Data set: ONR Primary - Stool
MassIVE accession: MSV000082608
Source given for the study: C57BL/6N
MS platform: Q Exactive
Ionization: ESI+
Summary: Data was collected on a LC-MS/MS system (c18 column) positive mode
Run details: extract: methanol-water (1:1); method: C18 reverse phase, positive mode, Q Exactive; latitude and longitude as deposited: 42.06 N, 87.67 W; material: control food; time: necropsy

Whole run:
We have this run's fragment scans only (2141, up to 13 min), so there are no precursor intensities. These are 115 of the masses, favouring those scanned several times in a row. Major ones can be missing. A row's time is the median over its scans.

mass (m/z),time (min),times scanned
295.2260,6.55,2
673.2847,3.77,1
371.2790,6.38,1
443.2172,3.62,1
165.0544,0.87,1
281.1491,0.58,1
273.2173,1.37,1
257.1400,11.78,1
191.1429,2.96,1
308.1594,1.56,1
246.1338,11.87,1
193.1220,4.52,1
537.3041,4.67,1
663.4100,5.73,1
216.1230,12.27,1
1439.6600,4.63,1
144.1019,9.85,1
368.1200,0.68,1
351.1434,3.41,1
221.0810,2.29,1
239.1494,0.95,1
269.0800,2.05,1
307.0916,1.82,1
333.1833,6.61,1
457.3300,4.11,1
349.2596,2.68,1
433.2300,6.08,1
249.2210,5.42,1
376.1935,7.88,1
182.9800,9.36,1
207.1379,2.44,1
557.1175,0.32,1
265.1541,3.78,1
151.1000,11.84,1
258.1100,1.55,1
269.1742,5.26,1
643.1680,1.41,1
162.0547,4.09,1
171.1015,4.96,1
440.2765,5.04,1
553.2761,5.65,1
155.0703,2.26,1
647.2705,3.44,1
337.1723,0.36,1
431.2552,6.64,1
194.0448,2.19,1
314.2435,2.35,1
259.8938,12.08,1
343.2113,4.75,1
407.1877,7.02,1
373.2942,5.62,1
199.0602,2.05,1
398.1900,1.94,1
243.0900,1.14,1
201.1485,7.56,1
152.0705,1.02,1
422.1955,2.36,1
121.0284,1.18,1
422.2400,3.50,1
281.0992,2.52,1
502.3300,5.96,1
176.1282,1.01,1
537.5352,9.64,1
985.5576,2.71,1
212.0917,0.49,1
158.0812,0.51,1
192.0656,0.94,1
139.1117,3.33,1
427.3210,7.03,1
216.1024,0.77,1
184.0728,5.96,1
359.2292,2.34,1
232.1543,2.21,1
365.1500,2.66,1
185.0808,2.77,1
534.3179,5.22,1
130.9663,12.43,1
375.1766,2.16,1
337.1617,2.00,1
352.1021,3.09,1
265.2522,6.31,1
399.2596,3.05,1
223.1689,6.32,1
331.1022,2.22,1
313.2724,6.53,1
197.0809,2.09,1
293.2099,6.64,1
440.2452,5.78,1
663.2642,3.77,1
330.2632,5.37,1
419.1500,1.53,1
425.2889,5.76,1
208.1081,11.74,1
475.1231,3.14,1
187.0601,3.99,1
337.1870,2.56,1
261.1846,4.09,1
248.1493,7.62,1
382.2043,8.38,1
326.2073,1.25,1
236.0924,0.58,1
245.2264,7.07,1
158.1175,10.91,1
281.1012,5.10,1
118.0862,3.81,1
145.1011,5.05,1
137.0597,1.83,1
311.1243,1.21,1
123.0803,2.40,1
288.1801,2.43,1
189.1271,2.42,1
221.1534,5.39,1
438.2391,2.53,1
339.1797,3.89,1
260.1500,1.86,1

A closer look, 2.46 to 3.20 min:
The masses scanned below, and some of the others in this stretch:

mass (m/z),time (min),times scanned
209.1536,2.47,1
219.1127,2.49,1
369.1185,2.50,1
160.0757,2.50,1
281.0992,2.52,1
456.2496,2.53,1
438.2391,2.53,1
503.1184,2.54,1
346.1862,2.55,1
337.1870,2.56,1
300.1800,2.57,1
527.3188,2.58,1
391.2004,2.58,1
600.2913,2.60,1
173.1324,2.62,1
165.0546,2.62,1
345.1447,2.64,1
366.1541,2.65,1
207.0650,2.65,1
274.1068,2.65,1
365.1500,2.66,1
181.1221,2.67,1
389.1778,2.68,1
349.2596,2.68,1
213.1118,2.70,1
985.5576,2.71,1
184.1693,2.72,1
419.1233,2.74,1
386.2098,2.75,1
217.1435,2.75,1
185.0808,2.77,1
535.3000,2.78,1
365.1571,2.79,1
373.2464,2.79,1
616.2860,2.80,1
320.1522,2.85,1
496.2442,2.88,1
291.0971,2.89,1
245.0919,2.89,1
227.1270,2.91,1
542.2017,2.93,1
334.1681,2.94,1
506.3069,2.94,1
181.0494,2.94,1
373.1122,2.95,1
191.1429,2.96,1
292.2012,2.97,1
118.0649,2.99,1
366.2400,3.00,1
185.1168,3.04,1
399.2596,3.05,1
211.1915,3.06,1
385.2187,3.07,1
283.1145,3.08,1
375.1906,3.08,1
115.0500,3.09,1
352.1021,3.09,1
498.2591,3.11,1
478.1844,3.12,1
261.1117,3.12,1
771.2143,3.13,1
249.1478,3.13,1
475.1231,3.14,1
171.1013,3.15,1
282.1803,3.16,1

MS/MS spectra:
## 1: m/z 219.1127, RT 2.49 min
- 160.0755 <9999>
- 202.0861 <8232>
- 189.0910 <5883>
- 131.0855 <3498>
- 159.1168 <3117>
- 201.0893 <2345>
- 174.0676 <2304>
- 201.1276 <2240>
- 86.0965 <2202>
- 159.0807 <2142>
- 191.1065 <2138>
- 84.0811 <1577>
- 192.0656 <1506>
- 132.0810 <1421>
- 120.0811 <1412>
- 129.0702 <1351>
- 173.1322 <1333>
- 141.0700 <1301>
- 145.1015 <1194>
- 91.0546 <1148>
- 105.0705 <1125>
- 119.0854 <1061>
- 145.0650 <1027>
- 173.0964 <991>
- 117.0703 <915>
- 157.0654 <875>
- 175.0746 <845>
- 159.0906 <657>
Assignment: Likely formula C12H14N2O2 ([M+H]+, ion C12H15N2O2+).
Peaks: 84.0811 C5H10N+ | 91.0546 C7H7+ | 105.0705 C8H9+ | 117.0703 C9H9+ | 119.0854 C9H11+ | 120.0811 C8H10N+ (C4H5NO2 lost) | 129.0702 C10H9+ (C2H6N2O2 lost) | 131.0855 C10H11+ (C2H4N2O2 lost) | 132.0810 C9H10N+ (C3H5NO2 lost) | 141.0700 C11H9+ (CH6N2O2 lost) | 145.0650 C10H9O+ (C2H6N2O lost) | 145.1015 C11H13+ (CH2N2O2 lost) | 157.0654 C11H9O+ (CH6N2O lost) | 159.0807 C11H11O+ (CH4N2O lost) | 160.0755 C10H10NO+ (C2H5NO lost) | 174.0676 C11H10O2+• | 175.0746 C11H11O2+ (CH4N2 lost) | 202.0861 C12H12NO2+ (NH3 lost)

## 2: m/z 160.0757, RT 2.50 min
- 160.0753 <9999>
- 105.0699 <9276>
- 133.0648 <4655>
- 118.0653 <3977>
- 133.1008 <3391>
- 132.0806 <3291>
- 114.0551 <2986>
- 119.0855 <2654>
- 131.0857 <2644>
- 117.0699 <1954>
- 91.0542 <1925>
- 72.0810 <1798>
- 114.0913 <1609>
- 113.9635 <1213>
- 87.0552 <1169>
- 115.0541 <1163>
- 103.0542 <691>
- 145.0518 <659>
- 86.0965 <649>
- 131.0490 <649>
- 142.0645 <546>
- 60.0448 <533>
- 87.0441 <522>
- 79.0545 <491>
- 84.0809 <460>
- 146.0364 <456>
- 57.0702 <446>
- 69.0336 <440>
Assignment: The ion is C10H10NO+.
Peaks: 60.0448 C2H6NO+ | 69.0336 C4H5O+ (C6H5N lost) | 79.0545 C6H7+ (C4H3NO lost) | 91.0542 C7H7+ (C3H3NO lost) | 103.0542 C8H7+ (C2H3NO lost) | 105.0699 C8H9+ (C2HNO lost) | 115.0541 C9H7+ (CH3NO lost) | 117.0699 C9H9+ (HNCO lost) | 118.0653 C8H8N+ (C2H2O lost) | 131.0490 C9H7O+ (CH3N lost) | 132.0806 C9H10N+ (CO lost) | 133.0648 C9H9O+ (HCN lost) | 142.0645 C10H8N+ (H2O lost) | 160.0753 C10H10NO+ (precursor)

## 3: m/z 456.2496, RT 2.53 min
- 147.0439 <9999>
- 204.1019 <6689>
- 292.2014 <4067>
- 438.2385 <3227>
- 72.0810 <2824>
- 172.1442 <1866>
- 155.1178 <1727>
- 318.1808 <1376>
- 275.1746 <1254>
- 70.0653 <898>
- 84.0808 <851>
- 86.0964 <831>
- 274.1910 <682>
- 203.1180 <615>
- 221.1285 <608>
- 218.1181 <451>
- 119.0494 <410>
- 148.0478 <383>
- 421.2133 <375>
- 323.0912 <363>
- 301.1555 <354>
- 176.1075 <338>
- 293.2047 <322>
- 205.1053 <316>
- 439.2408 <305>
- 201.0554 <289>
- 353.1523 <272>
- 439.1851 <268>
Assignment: The ion is C25H34N3O5+.
Peaks: 70.0653 C4H8N+ | 72.0810 C4H10N+ | 84.0808 C5H10N+ | 86.0964 C5H12N+ | 119.0494 C8H7O+ | 147.0439 C9H7O2+ | 155.1178 C8H15N2O+ | 172.1442 C8H18N3O+ | 203.1180 C12H15N2O+ | 204.1019 C12H14NO2+ | 218.1181 C13H16NO2+ | 221.1285 C12H17N2O2+ | 274.1910 C16H24N3O+ | 275.1746 C16H23N2O2+ | 292.2014 C16H26N3O2+ | 318.1808 C17H24N3O3+ | 438.2385 C25H32N3O4+ (H2O lost)

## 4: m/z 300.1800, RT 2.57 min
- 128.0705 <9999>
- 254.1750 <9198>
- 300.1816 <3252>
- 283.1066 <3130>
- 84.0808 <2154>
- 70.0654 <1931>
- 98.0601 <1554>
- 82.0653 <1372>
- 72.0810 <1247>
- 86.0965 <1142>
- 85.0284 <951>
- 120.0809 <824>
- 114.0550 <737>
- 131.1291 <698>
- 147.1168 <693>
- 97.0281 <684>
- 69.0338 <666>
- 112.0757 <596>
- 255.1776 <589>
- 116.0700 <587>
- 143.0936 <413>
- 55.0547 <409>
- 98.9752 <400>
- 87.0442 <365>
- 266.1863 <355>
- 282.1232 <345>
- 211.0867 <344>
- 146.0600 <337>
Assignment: Ion formula probably C15H26NO5+. This ion alone may not settle the call.
Peaks: 55.0547 C4H7+ | 69.0338 C4H5O+ | 85.0284 C4H5O2+ | 97.0281 C5H5O2+ | 147.1168 C11H15+ | 254.1750 C14H24NO3+ (CH2O2 lost) | 300.1816 C15H26NO5+ (precursor)

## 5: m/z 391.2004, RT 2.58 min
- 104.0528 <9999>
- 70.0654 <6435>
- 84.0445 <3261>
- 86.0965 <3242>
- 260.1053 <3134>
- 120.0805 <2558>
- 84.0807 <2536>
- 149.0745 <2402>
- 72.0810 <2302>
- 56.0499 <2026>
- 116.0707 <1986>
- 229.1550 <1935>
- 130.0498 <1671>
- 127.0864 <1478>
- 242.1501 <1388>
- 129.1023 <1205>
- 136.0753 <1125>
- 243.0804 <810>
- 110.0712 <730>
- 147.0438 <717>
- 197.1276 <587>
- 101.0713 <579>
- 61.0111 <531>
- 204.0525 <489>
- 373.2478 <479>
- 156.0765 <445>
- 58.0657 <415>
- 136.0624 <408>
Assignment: Likely formula C16H30N4O5S ([M+H]+, ion C16H31N4O5S+).
Chance of each structure for C16H30N4O5S [M+H]+: Met-Gln-Ile, CCC(C)C(NC(=O)C(CCC(N)=O)NC(=O)C(N)CCSC)C(=O)O (6%) | Met-Gln-Leu, CSCCC(N)C(=O)NC(CCC(N)=O)C(=O)NC(CC(C)C)C(=O)O (5%) | other (89%)
Peaks: 56.0499 C3H6N+ | 58.0657 C3H8N+ | 61.0111 C2H5S+ | 70.0654 C4H8N+ | 72.0810 C4H10N+ | 84.0445 C4H6NO+ | 84.0807 C5H10N+ | 86.0965 C5H12N+ | 101.0713 C4H9N2O+ | 104.0528 C4H10NS+ | 110.0712 C5H8N3+ | 116.0707 C5H10NO2+ | 120.0805 C8H10N+ | 127.0864 C6H11N2O+ | 129.1023 C6H13N2O+ | 130.0498 C5H8NO3+ | 136.0753 C8H10NO+ | 147.0438 C9H7O2+ | 149.0745 C5H13N2OS+ | 156.0765 C6H10N3O2+ | 197.1276 C10H17N2O2+ | 229.1550 C11H21N2O3+ | 242.1501 C11H20N3O3+ | 243.0804 C10H15N2O3S+ | 260.1053 C10H18N3O3S+

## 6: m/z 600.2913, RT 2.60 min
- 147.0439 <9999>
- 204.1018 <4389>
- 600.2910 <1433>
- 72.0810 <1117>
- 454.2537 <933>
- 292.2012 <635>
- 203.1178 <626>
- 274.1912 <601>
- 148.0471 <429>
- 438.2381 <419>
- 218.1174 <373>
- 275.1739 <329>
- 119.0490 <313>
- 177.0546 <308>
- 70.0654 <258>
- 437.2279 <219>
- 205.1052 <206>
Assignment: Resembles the [M+H]+ spectrum of Dicoumaroyl Spermidine (O=C(C=Cc1ccc(O)cc1)NCCCCNCCCNC(=O)C=Cc1ccc(O)cc1, m/z 438.2387); the precursor differs by +C6H10O5. So [M+H]+ of C31H41N3O9. The scaffold is a hypothesis.
Peaks: 72.0810 C4H10N+ | 119.0490 C8H7O+ | 147.0439 C9H7O2+ | 203.1178 C12H15N2O+ | 204.1018 C12H14NO2+ | 274.1912 C16H24N3O+ | 292.2012 C16H26N3O2+ | 437.2279 C22H33N2O7+ | 438.2381 C25H32N3O4+ | 454.2537 C22H36N3O7+ | 600.2910 C31H42N3O9+ (precursor)

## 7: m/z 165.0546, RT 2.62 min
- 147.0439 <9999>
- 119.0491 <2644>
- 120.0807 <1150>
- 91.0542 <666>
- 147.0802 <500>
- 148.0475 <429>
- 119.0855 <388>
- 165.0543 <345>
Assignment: C9H8O3, seen as [M+H]+. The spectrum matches p-coumaric acid, O=C(O)C=Cc1ccc(O)cc1 (MSI level 2). The spectrum does not separate it from 3-hydroxycinnamic acid (O=C(O)C=Cc1cccc(O)c1).
Peaks: 91.0542 C7H7+ (C2H2O3 lost) | 119.0491 C8H7O+ (CH2O2 lost) | 147.0439 C9H7O2+ (H2O lost) | 165.0543 C9H9O3+ (precursor)

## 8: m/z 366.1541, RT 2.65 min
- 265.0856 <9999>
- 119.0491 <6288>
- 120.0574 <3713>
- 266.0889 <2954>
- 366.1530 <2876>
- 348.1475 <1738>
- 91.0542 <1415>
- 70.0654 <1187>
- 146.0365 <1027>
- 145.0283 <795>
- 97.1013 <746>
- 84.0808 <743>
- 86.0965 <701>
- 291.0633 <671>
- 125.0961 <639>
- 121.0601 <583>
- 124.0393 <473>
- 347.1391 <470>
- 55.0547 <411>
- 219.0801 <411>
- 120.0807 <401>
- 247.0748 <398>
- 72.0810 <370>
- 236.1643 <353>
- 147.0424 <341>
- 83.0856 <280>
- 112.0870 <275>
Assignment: Ion formula probably C18H24NO7+.
Chance of each structure for C18H23NO7 [M+H]+: O=C(O)CCCCCCCC(=O)Oc1cccc(C(=O)NCC(=O)O)c1 (in silico) (13%) | other (87%)
Peaks: 55.0547 C4H7+ | 70.0654 C4H8N+ | 84.0808 C5H10N+ | 86.0965 C5H12N+ | 91.0542 C7H7+ | 97.1013 C7H13+ | 119.0491 C8H7O+ | 120.0574 C8H8O+• | 120.0807 C8H10N+ | 124.0393 C6H6NO2+ | 125.0961 C8H13O+ | 145.0283 C9H5O2+ | 146.0365 C9H6O2+• | 219.0801 C16H11O+ | 265.0856 C17H13O3+ | 366.1530 C18H24NO7+ (precursor)

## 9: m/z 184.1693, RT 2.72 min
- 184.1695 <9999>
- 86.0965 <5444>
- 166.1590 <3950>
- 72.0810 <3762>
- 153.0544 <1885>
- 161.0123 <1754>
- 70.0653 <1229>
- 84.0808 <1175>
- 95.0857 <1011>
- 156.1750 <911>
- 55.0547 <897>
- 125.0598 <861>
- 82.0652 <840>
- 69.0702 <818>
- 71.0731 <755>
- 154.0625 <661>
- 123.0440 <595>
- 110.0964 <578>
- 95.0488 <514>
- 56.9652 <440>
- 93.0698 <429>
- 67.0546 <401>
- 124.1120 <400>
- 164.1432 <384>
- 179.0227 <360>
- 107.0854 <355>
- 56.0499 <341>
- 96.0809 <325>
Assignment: The ion is C11H22NO+.
Peaks: 55.0547 C4H7+ | 56.0499 C3H6N+ | 67.0546 C5H7+ | 69.0702 C5H9+ | 70.0653 C4H8N+ | 72.0810 C4H10N+ | 82.0652 C5H8N+ | 84.0808 C5H10N+ | 86.0965 C5H12N+ (C6H10O lost) | 93.0698 C7H9+ | 95.0488 C6H7O+ | 95.0857 C7H11+ (C4H11NO lost) | 96.0809 C6H10N+ (C5H12O lost) | 107.0854 C8H11+ | 110.0964 C7H12N+ (C4H10O lost) | 124.1120 C8H14N+ (C3H8O lost) | 156.1750 C10H22N+ (CO lost) | 166.1590 C11H20N+ (H2O lost) | 184.1695 C11H22NO+ (precursor)

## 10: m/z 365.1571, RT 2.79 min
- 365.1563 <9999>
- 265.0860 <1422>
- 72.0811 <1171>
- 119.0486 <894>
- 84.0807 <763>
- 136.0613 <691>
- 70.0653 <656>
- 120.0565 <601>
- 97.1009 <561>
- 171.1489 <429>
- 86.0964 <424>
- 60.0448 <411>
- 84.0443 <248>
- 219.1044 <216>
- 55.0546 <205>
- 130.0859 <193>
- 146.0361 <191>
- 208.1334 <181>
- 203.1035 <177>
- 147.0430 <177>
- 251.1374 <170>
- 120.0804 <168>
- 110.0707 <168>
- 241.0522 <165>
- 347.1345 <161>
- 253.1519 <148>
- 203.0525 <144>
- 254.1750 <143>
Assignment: Precursor loses C6H10O5 to 203.1035. Low-mass fragments fit 171.1489 C9H19N2O+, 120.0804 C8H10N+, 110.0707 C5H8N3+, 97.1009 C7H13+, 86.0964 C5H12N+, 84.0807 C5H10N+, 84.0443 C4H6NO+, 72.0811 C4H10N+, 70.0653 C4H8N+, 60.0448 C2H6NO+, 55.0546 C4H7+. Often a marker: 86.0964 (leucine or isoleucine immonium), 84.0807 (lysine or pipecolate immonium), 84.0443 (glutamate or glutamine fragment); isomers are possible.

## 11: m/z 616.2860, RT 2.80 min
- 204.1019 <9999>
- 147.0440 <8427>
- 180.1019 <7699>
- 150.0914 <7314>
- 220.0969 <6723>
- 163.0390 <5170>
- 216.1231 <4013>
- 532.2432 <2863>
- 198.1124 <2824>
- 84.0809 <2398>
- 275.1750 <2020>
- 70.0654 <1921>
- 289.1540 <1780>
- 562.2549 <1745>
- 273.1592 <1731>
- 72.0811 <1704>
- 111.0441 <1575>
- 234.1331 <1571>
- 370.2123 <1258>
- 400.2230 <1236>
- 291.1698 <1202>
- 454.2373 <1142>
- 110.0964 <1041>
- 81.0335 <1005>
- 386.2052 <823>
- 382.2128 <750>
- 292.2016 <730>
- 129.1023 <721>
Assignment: Likely formula C31H41N3O10 ([M+H]+, ion C31H42N3O10+).
Chance of each structure for C31H41N3O10 [M+H]+: O=C(C=Cc1ccc(O)cc1)NCCCN(CCCCNCC(=O)C(O)C(O)C(O)CO)C(=O)C=Cc1ccc(O)c(O)c1 (in silico) (12%) | other (88%)
Peaks: 70.0654 C4H8N+ | 72.0811 C4H10N+ | 81.0335 C5H5O+ | 84.0809 C5H10N+ | 110.0964 C7H12N+ | 111.0441 C6H7O2+ | 129.1023 C6H13N2O+ | 147.0440 C9H7O2+ | 150.0914 C9H12NO+ | 163.0390 C9H7O3+ | 180.1019 C10H14NO2+ | 198.1124 C10H16NO3+ | 204.1019 C12H14NO2+ | 216.1231 C10H18NO4+ | 220.0969 C12H14NO3+ | 234.1331 C10H20NO5+ | 273.1592 C16H21N2O2+ | 275.1750 C16H23N2O2+ | 289.1540 C16H21N2O3+ | 291.1698 C16H23N2O3+ | 292.2016 C16H26N3O2+ | 370.2123 C21H28N3O3+ | 382.2128 C22H28N3O3+ | 400.2230 C22H30N3O4+ | 454.2373 C30H32NO3+ | 532.2432 C30H34N3O6+ | 562.2549 C31H36N3O7+ (3 H2O lost)

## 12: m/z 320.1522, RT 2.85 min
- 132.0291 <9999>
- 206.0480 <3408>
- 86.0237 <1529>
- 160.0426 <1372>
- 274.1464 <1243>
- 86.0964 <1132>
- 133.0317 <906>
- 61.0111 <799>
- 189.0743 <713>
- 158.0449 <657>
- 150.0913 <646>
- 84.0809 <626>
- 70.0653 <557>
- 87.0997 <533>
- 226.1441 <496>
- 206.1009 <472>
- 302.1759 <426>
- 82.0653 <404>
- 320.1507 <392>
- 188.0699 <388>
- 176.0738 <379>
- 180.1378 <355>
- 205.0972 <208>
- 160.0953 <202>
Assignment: Likely formula C14H25NO5S ([M+H]+, ion C14H26NO5S+).
Chance of each structure for C14H25NO5S [M+H]+: CCCCCC(=O)CC(NC(CCSC)C(=O)O)C(=O)O (in silico) (17%) | other (83%)
Peaks: 61.0111 C2H5S+ | 70.0653 C4H8N+ | 82.0653 C5H8N+ | 84.0809 C5H10N+ | 86.0237 C3H4NO2+ | 86.0964 C5H12N+ | 132.0291 C4H6NO4+ | 150.0913 C9H12NO+ | 158.0449 C6H8NO4+ | 160.0426 C6H10NO2S+ | 206.0480 C7H12NO4S+ | 226.1441 C12H20NO3+ (C2H6O2S lost) | 274.1464 C13H24NO3S+ (CH2O2 lost) | 320.1507 C14H26NO5S+ (precursor)

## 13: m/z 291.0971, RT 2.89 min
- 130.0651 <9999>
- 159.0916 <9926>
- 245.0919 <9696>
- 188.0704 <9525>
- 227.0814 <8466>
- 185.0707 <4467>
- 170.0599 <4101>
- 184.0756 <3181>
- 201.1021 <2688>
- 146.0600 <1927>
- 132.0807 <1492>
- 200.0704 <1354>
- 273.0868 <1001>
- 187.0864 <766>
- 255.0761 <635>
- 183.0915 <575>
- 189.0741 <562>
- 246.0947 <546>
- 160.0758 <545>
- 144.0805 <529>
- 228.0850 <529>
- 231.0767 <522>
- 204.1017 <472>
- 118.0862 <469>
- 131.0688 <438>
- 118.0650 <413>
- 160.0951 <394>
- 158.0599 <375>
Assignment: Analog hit: 3-hydroxypropionyl tryptophan | O=C(CCO)NC(Cc1c[nH]c2ccccc12)C(=O)O | [M+H]+ | delta +13.9793 | +O -H2. That gives C14H14N2O5 ([M+H]+). The scaffold is a hypothesis.
Peaks: 118.0650 C8H8N+ | 130.0651 C9H8N+ | 132.0807 C9H10N+ | 144.0805 C10H10N+ | 146.0600 C9H8NO+ | 158.0599 C10H8NO+ | 159.0916 C10H11N2+ | 160.0758 C10H10NO+ | 170.0599 C11H8NO+ | 184.0756 C12H10NO+ | 187.0864 C11H11N2O+ | 188.0704 C11H10NO2+ | 227.0814 C13H11N2O2+ (CH2O2 + H2O lost) | 245.0919 C13H13N2O3+ (CH2O2 lost) | 255.0761 C14H11N2O3+ (2 H2O lost) | 273.0868 C14H13N2O4+ (H2O lost)

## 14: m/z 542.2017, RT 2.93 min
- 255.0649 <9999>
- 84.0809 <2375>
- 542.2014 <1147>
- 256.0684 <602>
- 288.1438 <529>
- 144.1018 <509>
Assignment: The ion is C28H32NO10+.
Peaks: 84.0809 C5H10N+ | 144.1018 C7H14NO2+ | 255.0649 C15H11O4+ | 288.1438 C13H22NO6+ | 542.2014 C28H32NO10+ (precursor)

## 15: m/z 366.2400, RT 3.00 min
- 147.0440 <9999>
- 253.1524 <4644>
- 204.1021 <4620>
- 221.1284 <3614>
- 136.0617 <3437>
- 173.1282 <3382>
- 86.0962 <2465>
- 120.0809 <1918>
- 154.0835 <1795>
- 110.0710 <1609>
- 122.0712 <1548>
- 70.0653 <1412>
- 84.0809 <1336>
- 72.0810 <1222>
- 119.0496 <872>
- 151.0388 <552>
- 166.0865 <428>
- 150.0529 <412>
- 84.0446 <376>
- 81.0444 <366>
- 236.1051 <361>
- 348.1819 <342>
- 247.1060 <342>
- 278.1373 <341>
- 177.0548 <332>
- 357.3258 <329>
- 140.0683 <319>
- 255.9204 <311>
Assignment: Low-mass fragments fit 136.0617 C5H6N5+, 122.0712 C6H8N3+, 120.0809 C8H10N+, 110.0710 C5H8N3+, 86.0962 C5H12N+, 84.0809 C5H10N+, 72.0810 C4H10N+, 70.0653 C4H8N+. Often a marker: 136.0617 (protonated adenine), 120.0809 (phenylalanine immonium), 110.0710 (histidine immonium); isomers are possible.

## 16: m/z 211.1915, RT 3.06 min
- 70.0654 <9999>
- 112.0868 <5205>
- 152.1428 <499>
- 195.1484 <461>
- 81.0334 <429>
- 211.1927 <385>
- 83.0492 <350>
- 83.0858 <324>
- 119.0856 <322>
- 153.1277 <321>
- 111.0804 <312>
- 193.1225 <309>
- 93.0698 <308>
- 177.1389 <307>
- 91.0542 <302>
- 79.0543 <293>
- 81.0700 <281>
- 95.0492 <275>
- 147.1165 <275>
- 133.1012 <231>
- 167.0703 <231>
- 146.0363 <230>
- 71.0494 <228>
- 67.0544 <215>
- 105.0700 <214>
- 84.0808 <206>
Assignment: The ion is C11H23N4+.
Peaks: 70.0654 C4H8N+ | 112.0868 C5H10N3+ (C6H13N lost) | 152.1428 C10H18N+ (CH5N3 lost) | 211.1927 C11H23N4+ (precursor)

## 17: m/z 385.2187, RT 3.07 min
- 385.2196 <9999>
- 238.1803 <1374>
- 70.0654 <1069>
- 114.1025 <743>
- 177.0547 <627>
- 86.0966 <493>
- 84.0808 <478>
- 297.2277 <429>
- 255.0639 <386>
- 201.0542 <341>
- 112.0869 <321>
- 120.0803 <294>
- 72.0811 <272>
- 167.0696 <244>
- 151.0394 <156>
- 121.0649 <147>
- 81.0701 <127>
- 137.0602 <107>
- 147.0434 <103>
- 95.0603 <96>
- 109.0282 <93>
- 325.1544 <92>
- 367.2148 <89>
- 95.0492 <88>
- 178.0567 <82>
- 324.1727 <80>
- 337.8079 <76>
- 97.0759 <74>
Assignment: Low-mass fragments fit 137.0602 C8H9O2+, 121.0649 C8H9O+, 120.0803 C8H10N+, 114.1025 C5H12N3+, 112.0869 C5H10N3+, 109.0282 C6H5O2+, 97.0759 C5H9N2+, 95.0603 C5H7N2+, 95.0492 C6H7O+, 86.0966 C5H12N+, 84.0808 C5H10N+, 81.0701 C6H9+, 72.0811 C4H10N+, 70.0654 C4H8N+. Often a marker: 120.0803 (phenylalanine immonium), 86.0966 (leucine or isoleucine immonium), 84.0808 (lysine or pipecolate immonium); isomers are possible. Ranked ion formulas (unconfirmed): C16H29N6O5+, score 0.19.

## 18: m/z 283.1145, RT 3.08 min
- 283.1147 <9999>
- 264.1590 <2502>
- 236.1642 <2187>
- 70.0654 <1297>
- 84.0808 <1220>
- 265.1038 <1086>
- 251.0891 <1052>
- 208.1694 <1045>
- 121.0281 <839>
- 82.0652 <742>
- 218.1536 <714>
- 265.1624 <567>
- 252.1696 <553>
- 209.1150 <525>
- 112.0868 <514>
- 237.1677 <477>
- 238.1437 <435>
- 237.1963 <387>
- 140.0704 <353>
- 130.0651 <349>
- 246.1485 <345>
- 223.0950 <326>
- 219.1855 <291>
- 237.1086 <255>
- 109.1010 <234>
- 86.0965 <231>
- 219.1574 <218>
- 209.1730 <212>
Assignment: Precursor loses H2O to 265.1038, CH4O to 251.0891, CH2O2 to 237.1086, C2H2O3 to 209.1150. Low-mass fragments fit 140.0704 C7H10NO2+, 112.0868 C5H10N3+, 109.1010 C8H13+, 82.0652 C5H8N+, 70.0654 C4H8N+. Often a marker: 70.0654 (proline immonium); isomers are possible.

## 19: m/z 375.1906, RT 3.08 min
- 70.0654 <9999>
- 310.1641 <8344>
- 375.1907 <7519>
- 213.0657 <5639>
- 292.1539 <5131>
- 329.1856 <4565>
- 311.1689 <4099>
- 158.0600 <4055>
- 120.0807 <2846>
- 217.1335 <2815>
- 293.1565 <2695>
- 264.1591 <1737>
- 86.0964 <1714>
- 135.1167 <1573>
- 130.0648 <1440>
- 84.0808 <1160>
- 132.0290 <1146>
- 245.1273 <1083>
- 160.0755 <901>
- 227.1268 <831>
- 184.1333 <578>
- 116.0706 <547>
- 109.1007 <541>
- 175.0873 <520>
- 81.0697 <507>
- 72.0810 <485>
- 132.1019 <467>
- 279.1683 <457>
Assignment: Ion formula probably C20H27N2O5+.
Peaks: 70.0654 C4H8N+ | 72.0810 C4H10N+ | 81.0697 C6H9+ | 84.0808 C5H10N+ | 86.0964 C5H12N+ | 109.1007 C8H13+ | 116.0706 C5H10NO2+ | 120.0807 C8H10N+ | 130.0648 C9H8N+ | 132.0290 C4H6NO4+ | 132.1019 C6H14NO2+ | 135.1167 C10H15+ | 158.0600 C10H8NO+ | 160.0755 C10H10NO+ | 175.0873 C10H11N2O+ | 184.1333 C10H18NO2+ | 213.0657 C12H9N2O2+ | 217.1335 C13H17N2O+ | 227.1268 C12H19O4+ | 245.1273 C14H17N2O2+ | 264.1591 C15H22NO3+ | 292.1539 C16H22NO4+ (C4H5NO lost) | 310.1641 C16H24NO5+ (C4H3N lost) | 329.1856 C19H25N2O3+ (CH2O2 lost) | 375.1907 C20H27N2O5+ (precursor)

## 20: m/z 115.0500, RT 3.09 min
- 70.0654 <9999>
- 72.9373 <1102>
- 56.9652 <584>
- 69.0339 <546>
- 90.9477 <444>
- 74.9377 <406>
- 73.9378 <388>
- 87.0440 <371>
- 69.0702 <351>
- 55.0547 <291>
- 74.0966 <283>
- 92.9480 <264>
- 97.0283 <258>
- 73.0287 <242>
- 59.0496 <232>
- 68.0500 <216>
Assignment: Ion formula probably C4H7N2O2+. The call may need more than this one scan. Much of the strong signal is not assigned to this ion.

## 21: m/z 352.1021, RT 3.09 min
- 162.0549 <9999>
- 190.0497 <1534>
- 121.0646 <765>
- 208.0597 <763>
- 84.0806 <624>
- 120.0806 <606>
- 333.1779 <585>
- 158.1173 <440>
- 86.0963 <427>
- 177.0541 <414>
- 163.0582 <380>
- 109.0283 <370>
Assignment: The ion is C16H18NO8+.
Peaks: 84.0806 C5H10N+ | 86.0963 C5H12N+ | 120.0806 C8H10N+ | 121.0646 C8H9O+ | 162.0549 C9H8NO2+ | 177.0541 C10H9O3+ | 190.0497 C10H8NO3+ | 208.0597 C10H10NO4+

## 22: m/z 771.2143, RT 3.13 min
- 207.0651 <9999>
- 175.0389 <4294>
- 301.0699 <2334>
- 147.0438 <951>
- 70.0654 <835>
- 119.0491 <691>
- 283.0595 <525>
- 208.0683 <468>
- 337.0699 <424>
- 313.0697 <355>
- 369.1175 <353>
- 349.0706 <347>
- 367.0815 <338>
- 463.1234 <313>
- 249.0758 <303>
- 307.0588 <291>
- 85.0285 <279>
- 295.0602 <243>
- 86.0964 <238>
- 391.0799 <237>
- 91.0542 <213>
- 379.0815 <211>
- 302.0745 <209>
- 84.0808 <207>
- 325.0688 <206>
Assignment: The ion is C37H39O18+. Class: Flavonoids.
Peaks: 119.0491 C8H7O+ | 147.0438 C9H7O2+ | 175.0389 C10H7O3+ | 207.0651 C11H11O4+ | 283.0595 C16H11O5+ | 301.0699 C16H13O6+ | 337.0699 C19H13O6+

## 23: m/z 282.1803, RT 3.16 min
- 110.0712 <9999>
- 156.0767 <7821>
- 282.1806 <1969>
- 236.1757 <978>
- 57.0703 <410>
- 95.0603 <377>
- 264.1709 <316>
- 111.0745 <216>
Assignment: Level 2: C14H23N3O3 | [M+H]+ | C(CCCCCC)C(=O)NC(Cc1c[nH]cn1)C(=O)O The isomer His-C8:0 (CCCCCCCC(=O)NC(Cc1ncc[nH]1)C(=O)O) fits about as well.
Peaks: 95.0603 C5H7N2+ | 110.0712 C5H8N3+ | 156.0767 C6H10N3O2+ | 236.1757 C13H22N3O+ (CH2O2 lost) | 264.1709 C14H22N3O2+ (H2O lost) | 282.1806 C14H24N3O3+ (precursor)

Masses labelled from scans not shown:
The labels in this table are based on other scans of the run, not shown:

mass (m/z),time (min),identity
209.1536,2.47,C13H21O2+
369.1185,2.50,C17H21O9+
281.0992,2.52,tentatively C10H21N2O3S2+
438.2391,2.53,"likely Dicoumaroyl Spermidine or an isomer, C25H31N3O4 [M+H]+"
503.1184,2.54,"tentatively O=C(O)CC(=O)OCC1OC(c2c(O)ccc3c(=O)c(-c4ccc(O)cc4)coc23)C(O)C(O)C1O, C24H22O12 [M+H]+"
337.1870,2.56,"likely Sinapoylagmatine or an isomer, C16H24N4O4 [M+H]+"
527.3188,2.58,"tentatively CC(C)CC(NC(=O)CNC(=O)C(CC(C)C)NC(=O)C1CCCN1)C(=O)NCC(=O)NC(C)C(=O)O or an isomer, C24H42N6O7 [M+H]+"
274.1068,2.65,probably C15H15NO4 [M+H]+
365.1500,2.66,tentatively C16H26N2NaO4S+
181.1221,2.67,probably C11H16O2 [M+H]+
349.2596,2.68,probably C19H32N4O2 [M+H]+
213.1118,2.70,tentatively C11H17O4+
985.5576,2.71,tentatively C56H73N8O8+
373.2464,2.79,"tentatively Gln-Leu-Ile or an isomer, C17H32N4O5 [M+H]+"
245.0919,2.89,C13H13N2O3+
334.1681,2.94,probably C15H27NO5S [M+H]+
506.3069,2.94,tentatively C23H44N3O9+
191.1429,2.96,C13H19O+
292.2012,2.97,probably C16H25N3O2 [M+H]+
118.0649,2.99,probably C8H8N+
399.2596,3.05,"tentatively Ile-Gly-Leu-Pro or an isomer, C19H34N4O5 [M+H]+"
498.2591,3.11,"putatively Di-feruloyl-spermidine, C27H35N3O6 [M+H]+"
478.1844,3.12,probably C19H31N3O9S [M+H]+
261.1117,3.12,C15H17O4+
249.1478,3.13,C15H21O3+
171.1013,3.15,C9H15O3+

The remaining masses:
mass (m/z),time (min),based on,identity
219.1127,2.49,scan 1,probably C12H14N2O2 [M+H]+
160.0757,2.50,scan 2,C10H10NO+
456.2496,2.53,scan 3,C25H34N3O5+
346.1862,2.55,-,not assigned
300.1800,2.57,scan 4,tentatively C15H26NO5+
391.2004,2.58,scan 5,probably C16H30N4O5S [M+H]+
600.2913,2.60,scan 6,probably C31H41N3O9 [M+H]+
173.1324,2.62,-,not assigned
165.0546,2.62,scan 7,"putatively p-coumaric acid or an isomer, C9H8O3 [M+H]+"
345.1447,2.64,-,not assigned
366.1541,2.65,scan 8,tentatively C18H24NO7+
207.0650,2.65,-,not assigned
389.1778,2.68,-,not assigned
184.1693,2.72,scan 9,C11H22NO+
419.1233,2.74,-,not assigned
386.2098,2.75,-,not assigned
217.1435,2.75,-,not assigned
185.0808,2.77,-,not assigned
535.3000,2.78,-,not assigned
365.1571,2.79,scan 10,not assigned
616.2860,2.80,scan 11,probably C31H41N3O10 [M+H]+
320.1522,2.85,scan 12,probably C14H25NO5S [M+H]+
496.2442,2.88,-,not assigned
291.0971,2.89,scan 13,probably C14H14N2O5 [M+H]+
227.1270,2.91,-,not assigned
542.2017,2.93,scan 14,C28H32NO10+
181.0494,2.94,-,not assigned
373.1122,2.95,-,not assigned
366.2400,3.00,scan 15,not assigned
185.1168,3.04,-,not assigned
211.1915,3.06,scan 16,C11H23N4+
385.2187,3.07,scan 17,not assigned
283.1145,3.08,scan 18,not assigned
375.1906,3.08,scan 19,tentatively C20H27N2O5+
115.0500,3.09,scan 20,tentatively C4H7N2O2+ (the spectrum may be mixed)
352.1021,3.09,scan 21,C16H18NO8+
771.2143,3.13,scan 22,C37H39O18+
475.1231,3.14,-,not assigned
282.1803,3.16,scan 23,"putatively CCCCCCCC(=O)NC(Cc1c[nH]cn1)C(=O)O or an isomer, C14H23N3O3 [M+H]+"